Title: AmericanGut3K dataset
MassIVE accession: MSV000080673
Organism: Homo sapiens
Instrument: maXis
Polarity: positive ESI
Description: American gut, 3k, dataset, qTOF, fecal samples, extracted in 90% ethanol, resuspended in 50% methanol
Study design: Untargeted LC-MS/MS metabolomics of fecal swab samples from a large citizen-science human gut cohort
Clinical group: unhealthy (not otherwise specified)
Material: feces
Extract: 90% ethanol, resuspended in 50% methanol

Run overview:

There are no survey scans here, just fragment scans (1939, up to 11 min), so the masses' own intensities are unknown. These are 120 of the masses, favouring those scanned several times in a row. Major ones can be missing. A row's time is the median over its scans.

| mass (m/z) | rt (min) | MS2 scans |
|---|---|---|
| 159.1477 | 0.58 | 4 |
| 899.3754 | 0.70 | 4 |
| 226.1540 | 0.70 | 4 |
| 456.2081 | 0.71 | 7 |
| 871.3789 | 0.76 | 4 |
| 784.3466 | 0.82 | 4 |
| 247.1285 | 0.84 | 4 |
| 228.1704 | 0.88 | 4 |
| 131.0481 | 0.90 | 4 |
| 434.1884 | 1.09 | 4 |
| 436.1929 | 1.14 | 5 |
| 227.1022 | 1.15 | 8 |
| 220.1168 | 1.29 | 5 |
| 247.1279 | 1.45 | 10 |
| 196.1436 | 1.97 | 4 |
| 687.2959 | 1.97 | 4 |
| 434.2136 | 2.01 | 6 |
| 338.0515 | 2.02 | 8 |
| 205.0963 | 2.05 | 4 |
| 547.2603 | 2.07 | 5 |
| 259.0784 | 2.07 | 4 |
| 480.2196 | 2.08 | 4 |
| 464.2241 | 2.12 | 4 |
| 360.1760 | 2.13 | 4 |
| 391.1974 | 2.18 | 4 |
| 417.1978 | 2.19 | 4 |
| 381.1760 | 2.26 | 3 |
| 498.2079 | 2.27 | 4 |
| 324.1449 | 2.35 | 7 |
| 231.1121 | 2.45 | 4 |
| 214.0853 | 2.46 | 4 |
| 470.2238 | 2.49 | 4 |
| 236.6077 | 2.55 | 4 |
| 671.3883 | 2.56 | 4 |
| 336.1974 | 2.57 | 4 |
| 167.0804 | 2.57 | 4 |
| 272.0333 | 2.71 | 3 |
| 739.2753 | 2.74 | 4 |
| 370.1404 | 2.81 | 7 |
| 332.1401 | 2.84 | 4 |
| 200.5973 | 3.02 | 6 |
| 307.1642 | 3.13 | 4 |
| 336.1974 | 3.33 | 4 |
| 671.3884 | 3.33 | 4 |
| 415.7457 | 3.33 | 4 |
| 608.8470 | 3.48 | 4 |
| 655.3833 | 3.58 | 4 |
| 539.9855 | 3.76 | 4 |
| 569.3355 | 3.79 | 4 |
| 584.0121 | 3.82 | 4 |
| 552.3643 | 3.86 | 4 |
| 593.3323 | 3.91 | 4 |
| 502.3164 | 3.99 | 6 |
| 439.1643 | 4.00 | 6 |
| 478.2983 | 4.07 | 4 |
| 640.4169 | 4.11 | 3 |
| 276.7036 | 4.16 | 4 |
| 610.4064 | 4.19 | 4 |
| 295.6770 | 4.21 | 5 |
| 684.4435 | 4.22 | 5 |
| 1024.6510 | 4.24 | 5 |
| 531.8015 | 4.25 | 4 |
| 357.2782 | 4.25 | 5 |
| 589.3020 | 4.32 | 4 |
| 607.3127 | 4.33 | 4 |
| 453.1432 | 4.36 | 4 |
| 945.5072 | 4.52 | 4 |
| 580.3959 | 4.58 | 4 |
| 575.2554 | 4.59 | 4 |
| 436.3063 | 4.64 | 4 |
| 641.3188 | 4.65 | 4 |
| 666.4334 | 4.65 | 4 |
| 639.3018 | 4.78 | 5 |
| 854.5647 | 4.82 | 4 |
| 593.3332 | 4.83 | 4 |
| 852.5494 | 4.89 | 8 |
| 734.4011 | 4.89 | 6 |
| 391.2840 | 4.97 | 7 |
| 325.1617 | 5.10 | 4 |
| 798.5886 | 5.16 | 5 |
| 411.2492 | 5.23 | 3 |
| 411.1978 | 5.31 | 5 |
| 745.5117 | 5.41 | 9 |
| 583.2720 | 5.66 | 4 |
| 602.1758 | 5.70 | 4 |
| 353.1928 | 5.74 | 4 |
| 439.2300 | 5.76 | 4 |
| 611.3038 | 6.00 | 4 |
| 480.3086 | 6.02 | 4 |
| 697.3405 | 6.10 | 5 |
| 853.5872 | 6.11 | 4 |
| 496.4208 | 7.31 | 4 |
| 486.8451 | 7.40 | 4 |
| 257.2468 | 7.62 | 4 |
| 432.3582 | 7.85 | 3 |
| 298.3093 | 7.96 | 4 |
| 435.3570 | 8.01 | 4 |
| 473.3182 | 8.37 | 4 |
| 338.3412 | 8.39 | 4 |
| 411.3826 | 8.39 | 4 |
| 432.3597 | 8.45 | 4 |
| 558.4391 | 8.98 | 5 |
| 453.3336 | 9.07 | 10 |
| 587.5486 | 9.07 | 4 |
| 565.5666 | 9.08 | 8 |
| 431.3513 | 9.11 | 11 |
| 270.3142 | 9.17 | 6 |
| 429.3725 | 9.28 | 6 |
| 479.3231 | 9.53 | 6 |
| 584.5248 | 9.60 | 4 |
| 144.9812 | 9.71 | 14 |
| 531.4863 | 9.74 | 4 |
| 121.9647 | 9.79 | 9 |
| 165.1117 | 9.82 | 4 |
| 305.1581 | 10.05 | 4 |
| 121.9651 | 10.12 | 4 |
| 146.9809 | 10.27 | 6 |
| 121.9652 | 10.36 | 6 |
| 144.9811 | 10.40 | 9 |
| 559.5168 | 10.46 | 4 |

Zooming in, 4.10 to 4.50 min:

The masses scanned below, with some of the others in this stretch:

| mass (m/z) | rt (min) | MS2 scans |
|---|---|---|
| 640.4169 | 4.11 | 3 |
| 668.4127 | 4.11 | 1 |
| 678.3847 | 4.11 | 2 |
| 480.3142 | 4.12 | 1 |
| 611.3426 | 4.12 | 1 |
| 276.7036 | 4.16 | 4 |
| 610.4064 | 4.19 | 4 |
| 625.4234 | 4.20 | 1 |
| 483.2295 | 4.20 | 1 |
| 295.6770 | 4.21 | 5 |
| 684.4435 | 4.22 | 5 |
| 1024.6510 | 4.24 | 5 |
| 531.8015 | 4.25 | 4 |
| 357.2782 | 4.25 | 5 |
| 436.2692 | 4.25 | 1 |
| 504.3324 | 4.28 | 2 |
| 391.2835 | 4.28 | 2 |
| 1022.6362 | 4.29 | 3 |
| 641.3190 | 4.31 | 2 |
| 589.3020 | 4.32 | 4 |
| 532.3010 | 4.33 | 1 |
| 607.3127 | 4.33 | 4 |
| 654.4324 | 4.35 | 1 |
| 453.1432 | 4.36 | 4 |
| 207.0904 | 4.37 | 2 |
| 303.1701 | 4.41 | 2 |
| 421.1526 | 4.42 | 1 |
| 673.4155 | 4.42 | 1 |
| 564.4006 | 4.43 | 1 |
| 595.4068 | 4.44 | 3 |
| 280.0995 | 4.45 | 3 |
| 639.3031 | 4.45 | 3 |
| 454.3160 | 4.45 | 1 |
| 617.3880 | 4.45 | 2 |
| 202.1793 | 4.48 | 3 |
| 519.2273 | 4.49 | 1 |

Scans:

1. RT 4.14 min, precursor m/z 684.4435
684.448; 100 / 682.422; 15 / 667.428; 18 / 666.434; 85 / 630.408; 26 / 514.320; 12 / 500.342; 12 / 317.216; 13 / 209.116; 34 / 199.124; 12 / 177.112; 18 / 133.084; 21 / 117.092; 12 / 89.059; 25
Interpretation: Precursor loses H2O to 666.434, 3 H2O to 630.408. Formula candidates: C33H67NO11P+, score 0.86; C35H62N3O10+, score 0.14. Top candidate: [M+H]+ of C33H66NO11P. If C33H67NO11P+: fragments: 666.434 C33H65NO10P+, 630.408 C33H61NO8P+, 209.116 C12H17O3+, 177.112 C8H17O4+, 133.084 C6H13O3+, 117.092 C6H13O2+, 89.059 C4H9O2+. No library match.

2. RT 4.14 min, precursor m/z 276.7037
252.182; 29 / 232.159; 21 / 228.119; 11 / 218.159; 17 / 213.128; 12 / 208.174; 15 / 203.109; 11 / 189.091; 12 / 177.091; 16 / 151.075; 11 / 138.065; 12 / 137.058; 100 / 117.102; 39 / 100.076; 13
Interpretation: No confident formula. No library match.

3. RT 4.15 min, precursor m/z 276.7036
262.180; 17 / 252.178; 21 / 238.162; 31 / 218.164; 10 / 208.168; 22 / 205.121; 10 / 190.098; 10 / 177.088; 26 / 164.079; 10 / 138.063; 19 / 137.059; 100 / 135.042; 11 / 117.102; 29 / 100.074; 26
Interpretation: No confident formula. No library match.

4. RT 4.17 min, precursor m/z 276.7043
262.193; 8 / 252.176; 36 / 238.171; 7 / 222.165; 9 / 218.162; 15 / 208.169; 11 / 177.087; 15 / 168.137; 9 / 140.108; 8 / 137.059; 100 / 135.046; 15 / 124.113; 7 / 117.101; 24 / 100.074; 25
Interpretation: No confident formula. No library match.

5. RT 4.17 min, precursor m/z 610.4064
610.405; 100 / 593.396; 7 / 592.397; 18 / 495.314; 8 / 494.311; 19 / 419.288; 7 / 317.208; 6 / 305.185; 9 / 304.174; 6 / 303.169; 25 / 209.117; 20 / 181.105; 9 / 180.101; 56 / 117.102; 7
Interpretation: Precursor loses H2O to 592.397. Low-mass fragments fit 117.102 C5H13N2O+. Formula candidates: C32H56N3O8+, score 0.24. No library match.

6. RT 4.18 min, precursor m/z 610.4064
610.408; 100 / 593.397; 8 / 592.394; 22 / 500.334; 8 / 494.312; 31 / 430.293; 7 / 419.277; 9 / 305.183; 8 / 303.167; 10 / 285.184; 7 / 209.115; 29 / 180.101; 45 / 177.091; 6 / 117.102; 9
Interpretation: Precursor loses H2O to 592.394. Formula candidates: C30H61NO9P+, score 0.78; C32H56N3O8+, score 0.22. Top candidate: [M+H]+ of C30H60NO9P. If C30H61NO9P+: peaks explained: 592.394 C30H59NO8P+, 500.334 C23H51NO8P+, 430.293 C19H45NO7P+, 285.184 C19H25O2+, 209.115 C12H17O3+, 180.101 C10H14NO2+, 177.091 C11H13O2+. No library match.

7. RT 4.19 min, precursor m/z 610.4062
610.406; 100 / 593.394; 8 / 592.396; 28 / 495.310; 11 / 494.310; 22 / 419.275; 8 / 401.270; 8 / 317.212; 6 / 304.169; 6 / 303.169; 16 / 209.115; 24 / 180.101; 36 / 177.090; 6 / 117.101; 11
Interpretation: Precursor loses H2O to 592.396. Low-mass fragments fit 117.101 C5H13N2O+. Formula candidates: C32H56N3O8+, score 0.44. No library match.

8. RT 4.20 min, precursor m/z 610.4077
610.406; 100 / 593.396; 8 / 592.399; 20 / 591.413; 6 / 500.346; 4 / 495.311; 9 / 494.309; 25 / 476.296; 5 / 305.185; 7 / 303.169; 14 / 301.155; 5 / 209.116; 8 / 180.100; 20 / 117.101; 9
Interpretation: Formula candidates: C30H61NO9P+, score 0.65; C35H57NNaO6+, score 0.09. Top candidate: [M+H]+ of C30H60NO9P. If C30H61NO9P+: fragment formulas: 592.399 C30H59NO8P+, 500.346 C27H51NO5P+, 476.296 C20H47NO9P+, 305.185 C15H30O4P+, 303.169 C15H28O4P+, 209.116 C12H17O3+, 180.100 C10H14NO2+. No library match.

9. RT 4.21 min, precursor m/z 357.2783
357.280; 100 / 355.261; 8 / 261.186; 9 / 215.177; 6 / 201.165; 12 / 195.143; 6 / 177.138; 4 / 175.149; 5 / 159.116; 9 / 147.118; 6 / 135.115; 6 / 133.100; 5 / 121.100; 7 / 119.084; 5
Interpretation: Low-mass fragments fit 133.100 C10H13+. No confident formula. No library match.

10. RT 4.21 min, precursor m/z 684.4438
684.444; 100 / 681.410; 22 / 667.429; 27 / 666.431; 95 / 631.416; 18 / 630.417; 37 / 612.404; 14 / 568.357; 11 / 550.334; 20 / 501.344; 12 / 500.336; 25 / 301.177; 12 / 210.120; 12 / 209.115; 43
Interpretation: Precursor loses H2O to 666.431. Formula candidates: C35H62N3O10+, score 0.09. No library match.

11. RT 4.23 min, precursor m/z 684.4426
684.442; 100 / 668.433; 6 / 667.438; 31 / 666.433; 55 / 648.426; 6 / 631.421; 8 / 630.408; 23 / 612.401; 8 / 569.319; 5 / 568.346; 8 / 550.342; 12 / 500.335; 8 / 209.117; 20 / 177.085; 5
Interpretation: Precursor loses H2O to 666.433, 3 H2O to 630.408. Formula candidates: C35H62N3O10+, score 0.32. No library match.

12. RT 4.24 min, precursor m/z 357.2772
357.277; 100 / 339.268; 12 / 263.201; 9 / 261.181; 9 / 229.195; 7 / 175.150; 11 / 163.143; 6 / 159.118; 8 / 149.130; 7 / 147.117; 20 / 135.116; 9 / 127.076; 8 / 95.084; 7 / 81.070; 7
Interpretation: The ion is C24H37O2+.

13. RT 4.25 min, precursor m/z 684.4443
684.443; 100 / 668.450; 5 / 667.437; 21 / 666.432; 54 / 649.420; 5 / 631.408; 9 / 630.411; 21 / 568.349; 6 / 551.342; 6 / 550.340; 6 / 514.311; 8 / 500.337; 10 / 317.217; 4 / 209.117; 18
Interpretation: Precursor loses H2O to 666.432, 3 H2O to 630.411. No confident formula. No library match.

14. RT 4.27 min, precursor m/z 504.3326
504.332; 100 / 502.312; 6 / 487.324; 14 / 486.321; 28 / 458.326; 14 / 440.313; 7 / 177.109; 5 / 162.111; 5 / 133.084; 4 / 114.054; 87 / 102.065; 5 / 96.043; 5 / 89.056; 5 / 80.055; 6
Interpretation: Ion C29H46NO6+, likely [M+H]+ of C29H45NO6; structure open. (p = 0.83). Likely class: Steroids and steroid derivatives. A better scan would help confirm this.
Annotated peaks: 96.043 C5H6NO+; 114.054 C5H8NO2+; 162.111 C7H16NO3+; 440.313 C28H42NO3+; 458.326 C28H44NO4+; 486.321 C29H44NO5+; 504.332 C29H46NO6+ precursor

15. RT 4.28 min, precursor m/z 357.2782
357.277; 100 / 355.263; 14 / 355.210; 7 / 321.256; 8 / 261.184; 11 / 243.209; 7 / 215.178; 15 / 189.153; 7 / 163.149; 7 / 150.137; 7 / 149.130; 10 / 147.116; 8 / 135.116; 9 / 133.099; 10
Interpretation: Precursor loses 2 H2O to 321.256. Low-mass fragments fit 135.116 C10H15+. No confident formula. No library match.

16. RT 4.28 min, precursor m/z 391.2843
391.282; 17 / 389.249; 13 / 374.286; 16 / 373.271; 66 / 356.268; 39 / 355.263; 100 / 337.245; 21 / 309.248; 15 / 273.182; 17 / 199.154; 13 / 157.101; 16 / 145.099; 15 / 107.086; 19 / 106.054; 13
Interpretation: Precursor loses H2O to 373.271, 2 H2O to 355.263. Low-mass fragments fit 157.101 C12H13+, 107.086 C8H11+. No confident formula. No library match.

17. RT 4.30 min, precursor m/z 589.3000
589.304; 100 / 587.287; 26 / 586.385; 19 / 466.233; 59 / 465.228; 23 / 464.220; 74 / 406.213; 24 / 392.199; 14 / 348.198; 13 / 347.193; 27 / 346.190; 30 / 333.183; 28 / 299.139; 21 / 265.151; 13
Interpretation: Ion C33H41N4O6+, likely [M+H]+ of C33H40N4O6; structure open. (p = 0.92). Likely class: Tetrapyrroles and derivatives.
Possible structures for C33H40N4O6 [M+H]+ (probability): CC=C1C(=Cc2[nH]c(C=C3N=C(CC4NC(=O)C(CC)=C4C)C(C)=C3CCC(=O)O)c(CCC(=O)O)c2C)NC(=O)C1C (in silico) 0.11; other 0.89
Annotated peaks: 333.183 C23H25O2+; 346.190 C22H24N3O+; 392.199 C28H26NO+; 589.304 C33H41N4O6+ precursor

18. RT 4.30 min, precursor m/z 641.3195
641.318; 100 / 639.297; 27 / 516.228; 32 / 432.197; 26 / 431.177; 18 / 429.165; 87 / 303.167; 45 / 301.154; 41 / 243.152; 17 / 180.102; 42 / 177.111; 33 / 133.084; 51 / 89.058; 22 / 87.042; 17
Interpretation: Low-mass fragments fit 89.058 C4H9O2+. No confident formula. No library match.

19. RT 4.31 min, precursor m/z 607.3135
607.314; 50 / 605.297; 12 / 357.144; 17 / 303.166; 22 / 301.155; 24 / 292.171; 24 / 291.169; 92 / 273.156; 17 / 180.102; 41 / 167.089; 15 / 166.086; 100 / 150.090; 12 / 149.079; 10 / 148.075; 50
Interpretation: Best ion formula, uncertain: C33H43N4O7+. (p = 0.54).
Annotated peaks: 148.075 C9H10NO+; 150.090 C9H12NO+; 166.086 C9H12NO2+; 180.102 C10H14NO2+; 291.169 C16H23N2O3+; 607.314 C33H43N4O7+ precursor

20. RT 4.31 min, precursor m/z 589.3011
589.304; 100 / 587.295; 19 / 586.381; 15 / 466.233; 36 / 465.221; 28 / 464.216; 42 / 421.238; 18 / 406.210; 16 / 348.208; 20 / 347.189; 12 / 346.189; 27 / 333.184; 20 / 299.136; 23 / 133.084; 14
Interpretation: Ion C33H41N4O6+, likely [M+H]+ of C33H40N4O6; structure open. A better scan would help confirm this. (p = 0.70).
Annotated peaks: 299.136 C17H19N2O3+; 333.184 C23H25O2+; 346.189 C22H24N3O+; 406.210 C24H28N3O3+; 465.221 C28H33O6+; 589.304 C33H41N4O6+ precursor

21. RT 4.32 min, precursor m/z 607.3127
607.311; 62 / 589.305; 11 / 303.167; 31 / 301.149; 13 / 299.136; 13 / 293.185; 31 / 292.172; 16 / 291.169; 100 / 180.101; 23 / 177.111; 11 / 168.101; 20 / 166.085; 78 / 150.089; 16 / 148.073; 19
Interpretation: Ion C33H43N4O7+, likely [M+H]+ of C33H42N4O7; structure open. (p = 0.74).
Annotated peaks: 166.085 C9H12NO2+; 168.101 C9H14NO2+; 180.101 C10H14NO2+; 291.169 C16H23N2O3+; 293.185 C16H25N2O3+; 299.136 C17H19N2O3+; 301.149 C12H21N4O5+; 303.167 C17H23N2O3+; 607.311 C33H43N4O7+ precursor

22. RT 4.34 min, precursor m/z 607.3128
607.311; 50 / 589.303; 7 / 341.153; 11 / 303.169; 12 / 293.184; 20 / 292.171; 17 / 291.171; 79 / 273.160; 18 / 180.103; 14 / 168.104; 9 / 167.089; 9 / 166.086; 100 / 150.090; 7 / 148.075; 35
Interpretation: Best ion formula, uncertain: C33H43N4O7+. (p = 0.88). Likely class: Tetrapyrroles and derivatives.
Annotated peaks: 148.075 C9H10NO+; 150.090 C9H12NO+; 166.086 C9H12NO2+; 273.160 C16H21N2O2+; 292.171 C20H22NO+; 293.184 C16H25N2O3+; 303.169 C17H23N2O3+; 341.153 C24H21O2+; 589.303 C33H41N4O6+; 607.311 C33H43N4O7+ precursor

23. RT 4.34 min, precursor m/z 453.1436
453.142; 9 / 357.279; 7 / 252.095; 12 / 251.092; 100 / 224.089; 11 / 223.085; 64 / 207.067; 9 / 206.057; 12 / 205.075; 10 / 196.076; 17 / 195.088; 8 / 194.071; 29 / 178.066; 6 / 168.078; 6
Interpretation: Ion C22H22ClN6O3+, likely [M+H]+ of C22H21ClN6O3; structure open. (p = 0.93). Likely class: Benzene and substituted derivatives.
Possible structures for C22H21ClN6O3 [M+H]+ (probability): CCCCc1nc(Cl)c(C(=O)O)n1Cc1ccc(-c2ccccc2-c2nn[nH]n2)c(O)c1 (in silico) 0.09; CCCCc1nc(Cl)c(C(=O)O)n1Cc1ccc(-c2ccc(O)cc2-c2nn[nH]n2)cc1 0.08; CCCCc1nc(Cl)c(C(=O)O)n1Cc1ccc(-c2cc(O)ccc2-c2nn[nH]n2)cc1 (in silico) 0.04; other 0.79
Annotated peaks: 196.076 C13H10NO+; 207.067 C11H12ClN2+; 453.142 C22H22ClN6O3+ precursor

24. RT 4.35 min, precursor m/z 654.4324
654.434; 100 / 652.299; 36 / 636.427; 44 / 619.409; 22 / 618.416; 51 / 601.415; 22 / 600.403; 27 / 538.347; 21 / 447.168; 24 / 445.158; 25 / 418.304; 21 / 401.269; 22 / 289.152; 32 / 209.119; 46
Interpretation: Precursor loses 3 H2O to 600.403. No confident formula. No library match.

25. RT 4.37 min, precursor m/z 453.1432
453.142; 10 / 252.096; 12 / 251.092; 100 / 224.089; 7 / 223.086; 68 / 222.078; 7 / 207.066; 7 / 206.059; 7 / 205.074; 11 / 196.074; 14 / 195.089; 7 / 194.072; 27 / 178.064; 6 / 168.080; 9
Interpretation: Ion C22H22ClN6O3+, likely [M+H]+ of C22H21ClN6O3; structure open. (p = 0.93). Likely class: Benzene and substituted derivatives.
Possible structures for C22H21ClN6O3 [M+H]+ (probability): CCCCc1nc(Cl)c(C(=O)O)n1Cc1ccc(-c2ccccc2-c2nn[nH]n2)c(O)c1 (in silico) 0.09; CCCCc1nc(Cl)c(C(=O)O)n1Cc1ccc(-c2ccc(O)cc2-c2nn[nH]n2)cc1 0.08; CCCCc1nc(Cl)c(C(=O)O)n1Cc1ccc(-c2cc(O)ccc2-c2nn[nH]n2)cc1 (in silico) 0.04; other 0.79
Annotated peaks: 168.080 C12H10N+; 194.072 C11H13ClN+; 206.059 C14H8NO+; 453.142 C22H22ClN6O3+ precursor

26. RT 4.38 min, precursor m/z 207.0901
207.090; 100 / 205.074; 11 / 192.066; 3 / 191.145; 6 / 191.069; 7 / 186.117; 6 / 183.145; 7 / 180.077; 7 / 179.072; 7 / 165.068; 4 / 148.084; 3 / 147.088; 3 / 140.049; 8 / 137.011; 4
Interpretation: The ion is C14H11N2+. A better scan would help confirm this.

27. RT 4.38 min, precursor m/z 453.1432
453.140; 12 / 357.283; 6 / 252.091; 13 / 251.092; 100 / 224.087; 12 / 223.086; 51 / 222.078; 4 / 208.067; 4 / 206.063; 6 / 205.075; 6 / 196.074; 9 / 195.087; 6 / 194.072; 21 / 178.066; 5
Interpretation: Ion C22H22ClN6O3+, likely [M+H]+ of C22H21ClN6O3; structure open. (p = 0.92). Likely class: Benzene and substituted derivatives.
Possible structures for C22H21ClN6O3 [M+H]+ (probability): CCCCc1nc(Cl)c(C(=O)O)n1Cc1ccc(-c2ccccc2-c2nn[nH]n2)c(O)c1 (in silico) 0.09; CCCCc1nc(Cl)c(C(=O)O)n1Cc1ccc(-c2ccc(O)cc2-c2nn[nH]n2)cc1 0.08; CCCCc1nc(Cl)c(C(=O)O)n1Cc1ccc(-c2cc(O)ccc2-c2nn[nH]n2)cc1 (in silico) 0.04; other 0.79
Annotated peaks: 195.087 C8H11N4O2+; 196.074 C13H10NO+; 453.140 C22H22ClN6O3+ precursor

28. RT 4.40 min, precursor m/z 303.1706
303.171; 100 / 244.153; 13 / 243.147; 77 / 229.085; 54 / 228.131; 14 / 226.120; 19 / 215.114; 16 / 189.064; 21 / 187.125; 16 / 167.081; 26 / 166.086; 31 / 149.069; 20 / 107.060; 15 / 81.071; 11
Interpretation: Ion C17H23N2O3+, likely [M+H]+ of C17H22N2O3; structure open. A better scan would help confirm this. (p = 0.79).
Annotated peaks: 107.060 C6H7N2+; 149.069 C8H9N2O+; 166.086 C9H12NO2+; 167.081 C8H11N2O2+; 189.064 C10H9N2O2+; 226.120 C15H16NO+; 229.085 C14H13O3+; 243.147 C15H19N2O+; 303.171 C17H23N2O3+ precursor

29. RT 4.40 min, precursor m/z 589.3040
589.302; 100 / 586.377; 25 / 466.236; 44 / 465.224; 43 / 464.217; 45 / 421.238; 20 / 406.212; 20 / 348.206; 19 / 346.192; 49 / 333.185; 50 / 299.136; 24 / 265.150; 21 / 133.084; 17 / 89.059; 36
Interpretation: Ion C33H41N4O6+, likely [M+H]+ of C33H40N4O6; structure open. A better scan would help confirm this. (p = 0.77).
Possible structures for C33H40N4O6 [M+H]+ (probability): C=CC1=C(C)C(CC2=NC(=Cc3[nH]c(CC4NC(=O)C(C)=C4CC)c(C)c3CCC(=O)O)C(CCC(=O)O)=C2C)NC1=O 0.27; CCC1=C(C)C(C=c2[nH]c(=Cc3[nH]c(CC4NC(=O)C(C)=C4CC)c(C)c3CCC(=O)O)c(CCC(=O)O)c2C)=NC1=O 0.03; other 0.70
Annotated peaks: 265.150 C9H21N4O5+; 299.136 C17H19N2O3+; 333.185 C23H25O2+; 348.206 C22H26N3O+; 465.224 C28H33O6+; 466.236 C31H32NO3+; 589.302 C33H41N4O6+ precursor

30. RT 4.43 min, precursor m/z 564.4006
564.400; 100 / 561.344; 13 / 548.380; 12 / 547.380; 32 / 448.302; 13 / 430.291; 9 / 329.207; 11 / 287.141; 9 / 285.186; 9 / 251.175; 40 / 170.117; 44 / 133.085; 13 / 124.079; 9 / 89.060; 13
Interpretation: Low-mass fragments fit 89.060 C4H9O2+. No confident formula. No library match.

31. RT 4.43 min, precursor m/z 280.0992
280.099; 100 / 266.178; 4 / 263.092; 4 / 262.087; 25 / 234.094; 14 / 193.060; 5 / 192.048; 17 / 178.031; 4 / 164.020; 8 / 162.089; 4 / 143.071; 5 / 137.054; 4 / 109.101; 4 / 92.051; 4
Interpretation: Best ion formula, uncertain: C14H18NO3S+. (p = 0.56).
Annotated peaks: 92.051 C3H10NS+; 109.101 C8H13+; 143.071 C7H11O3+; 162.089 C10H12NO+; 178.031 C9H8NOS+; 192.048 C10H10NOS+; 234.094 C13H16NOS+; 262.087 C14H16NO2S+; 280.099 C14H18NO3S+ precursor

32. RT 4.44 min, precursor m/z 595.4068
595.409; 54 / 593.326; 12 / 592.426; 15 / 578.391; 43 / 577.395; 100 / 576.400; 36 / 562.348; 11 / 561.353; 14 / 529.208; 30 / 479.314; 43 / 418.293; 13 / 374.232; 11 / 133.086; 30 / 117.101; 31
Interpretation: Precursor loses H2O to 577.395. Low-mass fragments fit 117.101 C5H13N2O+. No confident formula. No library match.

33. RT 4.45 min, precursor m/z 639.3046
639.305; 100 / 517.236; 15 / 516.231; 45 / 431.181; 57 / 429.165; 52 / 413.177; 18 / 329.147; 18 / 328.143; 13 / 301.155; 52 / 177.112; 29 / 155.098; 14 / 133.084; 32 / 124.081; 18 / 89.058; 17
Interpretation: Low-mass fragments fit 89.058 C4H9O2+. No confident formula. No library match.

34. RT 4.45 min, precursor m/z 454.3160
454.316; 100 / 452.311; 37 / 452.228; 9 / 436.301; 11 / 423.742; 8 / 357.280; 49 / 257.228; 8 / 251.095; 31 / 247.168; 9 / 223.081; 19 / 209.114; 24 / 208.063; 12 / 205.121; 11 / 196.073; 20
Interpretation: Precursor loses H2O to 436.301. No confident formula. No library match.

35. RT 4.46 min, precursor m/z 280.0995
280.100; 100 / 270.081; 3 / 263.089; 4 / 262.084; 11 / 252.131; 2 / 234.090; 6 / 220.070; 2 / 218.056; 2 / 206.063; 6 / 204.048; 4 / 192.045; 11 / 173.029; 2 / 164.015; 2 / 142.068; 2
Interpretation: Best ion formula, uncertain: C14H18NO3S+.

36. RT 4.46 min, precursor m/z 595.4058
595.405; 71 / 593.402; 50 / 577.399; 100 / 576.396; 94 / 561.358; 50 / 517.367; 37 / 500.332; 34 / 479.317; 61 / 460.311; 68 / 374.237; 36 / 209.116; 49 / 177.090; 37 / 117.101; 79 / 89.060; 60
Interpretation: Low-mass fragments fit 117.101 C5H13N2O+, 89.060 C4H9O2+. No confident formula. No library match.

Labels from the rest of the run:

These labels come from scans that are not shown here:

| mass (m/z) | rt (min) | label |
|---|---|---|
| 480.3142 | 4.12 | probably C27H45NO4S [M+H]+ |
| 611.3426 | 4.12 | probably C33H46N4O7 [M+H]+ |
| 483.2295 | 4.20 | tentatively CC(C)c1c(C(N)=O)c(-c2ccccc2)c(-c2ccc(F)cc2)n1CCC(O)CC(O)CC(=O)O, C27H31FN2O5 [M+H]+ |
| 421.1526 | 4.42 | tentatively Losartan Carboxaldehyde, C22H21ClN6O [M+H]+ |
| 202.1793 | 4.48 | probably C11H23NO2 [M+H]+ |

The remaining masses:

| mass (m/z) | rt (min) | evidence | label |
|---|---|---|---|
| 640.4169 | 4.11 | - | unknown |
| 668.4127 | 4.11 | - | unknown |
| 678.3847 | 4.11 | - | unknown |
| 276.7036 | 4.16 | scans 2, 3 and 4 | unknown |
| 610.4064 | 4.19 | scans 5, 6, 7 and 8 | unknown |
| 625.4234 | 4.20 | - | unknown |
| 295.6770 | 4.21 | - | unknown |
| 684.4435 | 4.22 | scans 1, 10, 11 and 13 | unknown |
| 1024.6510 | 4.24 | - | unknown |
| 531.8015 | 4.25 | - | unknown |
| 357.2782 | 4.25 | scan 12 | probably C24H37O2+ |
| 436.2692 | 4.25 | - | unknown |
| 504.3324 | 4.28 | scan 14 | probably C29H45NO6 [M+H]+ |
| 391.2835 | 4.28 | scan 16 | unknown |
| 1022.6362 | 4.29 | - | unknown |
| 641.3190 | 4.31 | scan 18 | unknown |
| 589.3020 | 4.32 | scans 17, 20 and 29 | probably C33H40N4O6 [M+H]+ |
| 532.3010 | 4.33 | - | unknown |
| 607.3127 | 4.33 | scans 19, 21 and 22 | probably C33H42N4O7 [M+H]+ |
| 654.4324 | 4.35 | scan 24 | unknown |
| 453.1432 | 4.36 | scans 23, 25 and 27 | probably C22H21ClN6O3 [M+H]+ |
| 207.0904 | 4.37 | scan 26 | probably C14H11N2+ |
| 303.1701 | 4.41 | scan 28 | probably C17H22N2O3 [M+H]+ |
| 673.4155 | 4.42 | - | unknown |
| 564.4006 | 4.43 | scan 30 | unknown |
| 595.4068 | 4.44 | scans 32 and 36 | unknown |
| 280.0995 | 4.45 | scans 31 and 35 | tentatively C14H18NO3S+ |
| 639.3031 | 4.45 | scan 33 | unknown |
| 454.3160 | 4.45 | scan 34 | unknown |
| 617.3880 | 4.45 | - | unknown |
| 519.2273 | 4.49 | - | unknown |